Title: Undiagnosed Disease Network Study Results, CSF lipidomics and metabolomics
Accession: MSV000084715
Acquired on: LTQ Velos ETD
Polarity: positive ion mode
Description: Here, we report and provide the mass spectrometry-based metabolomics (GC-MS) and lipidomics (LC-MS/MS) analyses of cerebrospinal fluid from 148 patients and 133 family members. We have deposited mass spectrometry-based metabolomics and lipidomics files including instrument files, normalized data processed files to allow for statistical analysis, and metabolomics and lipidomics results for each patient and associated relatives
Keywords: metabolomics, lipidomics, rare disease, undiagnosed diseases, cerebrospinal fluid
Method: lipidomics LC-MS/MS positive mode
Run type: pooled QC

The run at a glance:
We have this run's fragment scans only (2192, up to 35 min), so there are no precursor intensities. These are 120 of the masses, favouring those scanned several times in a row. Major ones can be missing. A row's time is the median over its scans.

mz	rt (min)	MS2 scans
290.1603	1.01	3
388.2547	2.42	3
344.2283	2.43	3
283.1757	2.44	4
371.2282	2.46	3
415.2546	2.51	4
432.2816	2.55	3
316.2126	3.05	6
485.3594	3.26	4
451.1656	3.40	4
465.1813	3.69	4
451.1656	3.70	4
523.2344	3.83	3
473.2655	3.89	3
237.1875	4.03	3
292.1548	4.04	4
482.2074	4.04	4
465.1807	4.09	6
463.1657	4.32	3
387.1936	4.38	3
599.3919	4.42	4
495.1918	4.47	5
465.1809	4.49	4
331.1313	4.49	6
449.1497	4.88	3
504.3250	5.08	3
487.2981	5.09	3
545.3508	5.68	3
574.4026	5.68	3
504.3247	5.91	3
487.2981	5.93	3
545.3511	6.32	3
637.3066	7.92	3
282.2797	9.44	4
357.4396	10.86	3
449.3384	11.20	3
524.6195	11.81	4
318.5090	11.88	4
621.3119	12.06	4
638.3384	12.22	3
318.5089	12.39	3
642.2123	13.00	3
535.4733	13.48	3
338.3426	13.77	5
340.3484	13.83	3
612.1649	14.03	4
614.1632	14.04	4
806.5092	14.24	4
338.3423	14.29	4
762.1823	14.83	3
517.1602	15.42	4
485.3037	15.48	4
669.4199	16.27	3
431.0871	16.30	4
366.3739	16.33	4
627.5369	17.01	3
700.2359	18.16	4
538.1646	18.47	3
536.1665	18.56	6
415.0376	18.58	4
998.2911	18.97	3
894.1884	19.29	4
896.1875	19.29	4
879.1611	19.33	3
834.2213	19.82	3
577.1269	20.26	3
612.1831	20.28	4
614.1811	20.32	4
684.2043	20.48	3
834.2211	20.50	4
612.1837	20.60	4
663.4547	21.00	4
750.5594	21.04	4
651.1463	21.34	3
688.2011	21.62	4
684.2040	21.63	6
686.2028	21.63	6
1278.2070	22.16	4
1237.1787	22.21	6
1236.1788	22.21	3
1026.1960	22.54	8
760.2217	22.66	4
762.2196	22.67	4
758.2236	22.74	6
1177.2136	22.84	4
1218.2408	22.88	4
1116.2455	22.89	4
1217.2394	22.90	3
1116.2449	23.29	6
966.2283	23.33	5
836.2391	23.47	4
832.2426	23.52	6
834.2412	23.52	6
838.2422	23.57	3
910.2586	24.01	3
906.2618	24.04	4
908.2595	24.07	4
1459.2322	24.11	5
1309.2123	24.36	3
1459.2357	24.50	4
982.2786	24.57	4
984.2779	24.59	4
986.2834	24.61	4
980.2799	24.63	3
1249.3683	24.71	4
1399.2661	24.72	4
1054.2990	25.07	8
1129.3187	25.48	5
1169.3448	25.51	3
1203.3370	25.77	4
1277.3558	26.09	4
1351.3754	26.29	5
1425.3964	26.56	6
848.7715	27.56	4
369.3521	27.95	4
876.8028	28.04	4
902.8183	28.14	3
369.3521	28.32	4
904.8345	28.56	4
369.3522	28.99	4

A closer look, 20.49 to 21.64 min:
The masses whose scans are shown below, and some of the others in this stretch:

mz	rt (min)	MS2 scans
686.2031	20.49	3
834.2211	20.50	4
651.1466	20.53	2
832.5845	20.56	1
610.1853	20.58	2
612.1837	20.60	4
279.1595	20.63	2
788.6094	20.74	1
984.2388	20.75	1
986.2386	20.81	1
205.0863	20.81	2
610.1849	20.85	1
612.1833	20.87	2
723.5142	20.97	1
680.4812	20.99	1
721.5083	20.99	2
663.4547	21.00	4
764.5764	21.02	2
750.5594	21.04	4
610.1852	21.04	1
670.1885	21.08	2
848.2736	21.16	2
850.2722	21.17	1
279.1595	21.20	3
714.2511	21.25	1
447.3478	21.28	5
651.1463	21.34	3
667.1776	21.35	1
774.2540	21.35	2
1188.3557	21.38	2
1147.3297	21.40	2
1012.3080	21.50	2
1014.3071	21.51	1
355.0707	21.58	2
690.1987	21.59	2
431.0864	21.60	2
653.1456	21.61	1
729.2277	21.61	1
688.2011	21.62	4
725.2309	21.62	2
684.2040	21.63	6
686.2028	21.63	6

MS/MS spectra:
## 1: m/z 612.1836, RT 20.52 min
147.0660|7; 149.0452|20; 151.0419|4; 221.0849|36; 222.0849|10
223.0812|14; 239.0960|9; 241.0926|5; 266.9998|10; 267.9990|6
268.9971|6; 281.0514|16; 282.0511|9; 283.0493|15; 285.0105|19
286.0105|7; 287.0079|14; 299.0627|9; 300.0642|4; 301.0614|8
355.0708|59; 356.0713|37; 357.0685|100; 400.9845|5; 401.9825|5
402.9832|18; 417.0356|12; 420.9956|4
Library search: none. No formula scored well. Low-mass fragments fit 149.0452 C5H9O5+, 147.0660 C6H11O4+.

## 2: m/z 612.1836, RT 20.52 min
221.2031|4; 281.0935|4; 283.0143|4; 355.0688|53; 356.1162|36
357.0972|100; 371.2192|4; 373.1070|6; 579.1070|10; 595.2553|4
Likely siloxane background ion. A better scan would help confirm this. Estimated probability 0.93.

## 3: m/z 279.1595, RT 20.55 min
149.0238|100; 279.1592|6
Ion C16H23O4+, likely [M+H]+ of C16H22O4; structure open. Estimated probability 0.77. Likely class: Benzene and substituted derivatives.
Chance of each structure for C16H22O4 [M+H]+:
- Dibutyl phthalate, CCCCOC(=O)c1ccccc1C(=O)OCCCC 27%
- Diisobutyl phthalate, CC(C)COC(=O)c1ccccc1C(=O)OCC(C)C 7%
- Octyl hydrogen phthalate, CCCCCCCCOC(=O)c1ccccc1C(=O)O 6%
- not listed 60%
Peaks:
- 149.0238 = C8H5O3+
- 279.1592 = C16H23O4+ (precursor)

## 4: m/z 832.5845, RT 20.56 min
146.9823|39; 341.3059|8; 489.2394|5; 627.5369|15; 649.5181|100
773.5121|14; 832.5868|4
Tentatively the lipid PC 38:4 (C46H84NO8P, [M+Na]+). Estimated probability 0.50.
Peaks:
- 146.9823 = C2H5NaO4P+
- 341.3059 = C21H41O3+
- 489.2394 = C25H39NaO6P+
- 627.5369 = C41H71O4+
- 773.5121 = C43H75NaO8P+ loss of C3H9N
- 832.5868 = C46H84NNaO8P+ (precursor)

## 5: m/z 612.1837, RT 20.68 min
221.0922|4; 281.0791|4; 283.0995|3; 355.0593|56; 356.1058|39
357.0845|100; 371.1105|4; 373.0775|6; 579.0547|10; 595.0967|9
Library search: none. Tentative formulas, best first: C29H30N3O12+, score 0.16.

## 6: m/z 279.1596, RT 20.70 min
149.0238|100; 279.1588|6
Ion C16H23O4+, likely [M+H]+ of C16H22O4; structure open. Estimated probability 0.77. Likely class: Benzene and substituted derivatives.
Chance of each structure for C16H22O4 [M+H]+:
- Dibutyl phthalate, CCCCOC(=O)c1ccccc1C(=O)OCCCC 27%
- Diisobutyl phthalate, CC(C)COC(=O)c1ccccc1C(=O)OCC(C)C 7%
- Octyl hydrogen phthalate, CCCCCCCCOC(=O)c1ccccc1C(=O)O 6%
- not listed 60%
Peaks:
- 149.0238 = C8H5O3+
- 279.1588 = C16H23O4+ (precursor)

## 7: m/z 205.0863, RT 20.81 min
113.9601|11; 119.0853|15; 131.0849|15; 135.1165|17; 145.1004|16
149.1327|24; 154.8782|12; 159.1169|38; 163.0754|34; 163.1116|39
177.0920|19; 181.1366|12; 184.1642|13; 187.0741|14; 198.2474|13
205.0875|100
Ion formula probably C12H13O3+.

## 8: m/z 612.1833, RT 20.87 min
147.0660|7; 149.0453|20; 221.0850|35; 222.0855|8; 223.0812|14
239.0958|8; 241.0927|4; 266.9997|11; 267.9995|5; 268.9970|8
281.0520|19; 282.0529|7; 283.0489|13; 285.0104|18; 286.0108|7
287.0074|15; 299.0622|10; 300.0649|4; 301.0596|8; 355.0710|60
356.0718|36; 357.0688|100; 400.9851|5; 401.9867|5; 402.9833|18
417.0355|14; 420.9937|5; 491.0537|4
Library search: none. No formula scored well. Low-mass fragments fit 149.0453 C5H9O5+, 147.0660 C6H11O4+.

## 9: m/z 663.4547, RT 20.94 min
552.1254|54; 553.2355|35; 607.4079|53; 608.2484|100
Composition C42H64O4P+; not identified further. A better scan would help confirm this. Much of the strong signal is not assigned to this ion.

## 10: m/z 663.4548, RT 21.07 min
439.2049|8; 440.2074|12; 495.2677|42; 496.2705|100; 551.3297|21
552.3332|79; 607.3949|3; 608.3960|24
Tentatively Tris(2,4-di-tert-butylphenyl)phosphate, CC(C)(C)c1ccc(OP(=O)(Oc2ccc(C(C)(C)C)cc2C(C)(C)C)Oc2ccc(C(C)(C)C)cc2C(C)(C)C)c(C(C)(C)C)c1 (C42H63O4P, [M+H]+).

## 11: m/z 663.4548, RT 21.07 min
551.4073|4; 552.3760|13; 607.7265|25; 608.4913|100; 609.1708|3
Composition C42H64O4P+; not identified further. A better scan would help confirm this. Much of the strong signal is not assigned to this ion.

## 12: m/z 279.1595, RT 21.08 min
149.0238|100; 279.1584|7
[M+H]+ of C16H22O4; a weak lead is Dibutyl phthalate, CCCCOC(=O)c1ccccc1C(=O)OCCCC or something close to it. Estimated probability 0.52. Likely class: Benzene and substituted derivatives.
Peaks:
- 149.0238 = C8H5O3+
- 279.1584 = C16H23O4+ (precursor)

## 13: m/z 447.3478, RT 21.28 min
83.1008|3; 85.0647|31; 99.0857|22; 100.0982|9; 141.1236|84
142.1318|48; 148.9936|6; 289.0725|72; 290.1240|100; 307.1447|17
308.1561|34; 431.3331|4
Ion formula probably C28H47O4+. Much of the strong signal is not assigned to this ion.

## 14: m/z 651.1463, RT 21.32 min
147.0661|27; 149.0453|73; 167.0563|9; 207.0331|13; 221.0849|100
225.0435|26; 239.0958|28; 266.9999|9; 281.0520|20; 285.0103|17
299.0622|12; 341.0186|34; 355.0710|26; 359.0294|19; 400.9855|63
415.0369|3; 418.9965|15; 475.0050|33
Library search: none. No formula scored well. Low-mass fragments fit 149.0453 C5H9O5+, 147.0661 C6H11O4+.

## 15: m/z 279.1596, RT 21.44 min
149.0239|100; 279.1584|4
Ion C16H23O4+, likely [M+H]+ of C16H22O4; structure open. Estimated probability 0.90. Likely class: Benzene and substituted derivatives. A better scan would help confirm this.
Peaks:
- 149.0239 = C8H5O3+
- 279.1584 = C16H23O4+ (precursor)

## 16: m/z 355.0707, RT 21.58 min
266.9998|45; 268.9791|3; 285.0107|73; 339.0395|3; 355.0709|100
Likely siloxane background ion. Estimated probability 0.95.

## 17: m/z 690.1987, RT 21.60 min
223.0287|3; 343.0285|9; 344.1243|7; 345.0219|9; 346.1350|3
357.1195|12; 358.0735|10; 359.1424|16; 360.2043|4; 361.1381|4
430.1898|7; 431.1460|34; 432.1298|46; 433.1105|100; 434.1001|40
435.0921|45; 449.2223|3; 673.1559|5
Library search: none. Tentative formulas, best first: C36H34N3NaO8P+, score 0.27.

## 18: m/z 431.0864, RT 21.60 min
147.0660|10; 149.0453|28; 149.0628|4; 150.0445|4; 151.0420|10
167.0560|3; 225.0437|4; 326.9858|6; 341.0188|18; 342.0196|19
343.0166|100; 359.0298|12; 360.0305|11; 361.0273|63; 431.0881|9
Likely metal adduct ion. Estimated probability 0.54.

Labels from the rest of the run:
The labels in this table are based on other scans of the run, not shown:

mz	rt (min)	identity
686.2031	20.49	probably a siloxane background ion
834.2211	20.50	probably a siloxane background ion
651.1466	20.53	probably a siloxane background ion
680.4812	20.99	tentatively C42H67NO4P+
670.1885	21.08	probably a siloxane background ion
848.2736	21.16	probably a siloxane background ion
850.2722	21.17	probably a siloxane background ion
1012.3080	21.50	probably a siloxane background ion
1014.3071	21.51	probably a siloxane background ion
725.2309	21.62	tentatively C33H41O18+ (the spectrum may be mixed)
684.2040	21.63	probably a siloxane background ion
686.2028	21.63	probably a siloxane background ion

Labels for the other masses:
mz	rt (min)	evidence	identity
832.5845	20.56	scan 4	tentatively PC 38:4, C46H84NO8P [M+Na]+
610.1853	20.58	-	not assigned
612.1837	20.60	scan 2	probably a siloxane background ion
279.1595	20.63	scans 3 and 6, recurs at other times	probably C16H22O4 [M+H]+ (perhaps background, or a peak's tail)
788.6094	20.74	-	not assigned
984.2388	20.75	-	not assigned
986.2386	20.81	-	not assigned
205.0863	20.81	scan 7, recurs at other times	tentatively C12H13O3+ (perhaps background, or a peak's tail)
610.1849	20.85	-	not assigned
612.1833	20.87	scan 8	not assigned
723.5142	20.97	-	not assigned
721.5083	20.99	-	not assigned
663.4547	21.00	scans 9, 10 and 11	tentatively Tris(2,4-di-tert-butylphenyl)phosphate, C42H63O4P [M+H]+, usually a lab contaminant
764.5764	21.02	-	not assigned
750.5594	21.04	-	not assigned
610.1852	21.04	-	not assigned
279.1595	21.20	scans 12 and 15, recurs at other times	tentatively Dibutyl phthalate or an isomer, C16H22O4 [M+H]+, usually a lab contaminant (perhaps background, or a peak's tail)
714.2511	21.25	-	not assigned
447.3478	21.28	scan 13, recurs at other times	tentatively C28H47O4+ (the spectrum may be mixed) (perhaps background, or a peak's tail)
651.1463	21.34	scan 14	not assigned
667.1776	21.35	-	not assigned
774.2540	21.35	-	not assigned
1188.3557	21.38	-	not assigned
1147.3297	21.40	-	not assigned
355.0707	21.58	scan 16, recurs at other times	probably a siloxane background ion (perhaps background, or a peak's tail)
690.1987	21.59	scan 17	not assigned
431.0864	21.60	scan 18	probably a metal adduct ion
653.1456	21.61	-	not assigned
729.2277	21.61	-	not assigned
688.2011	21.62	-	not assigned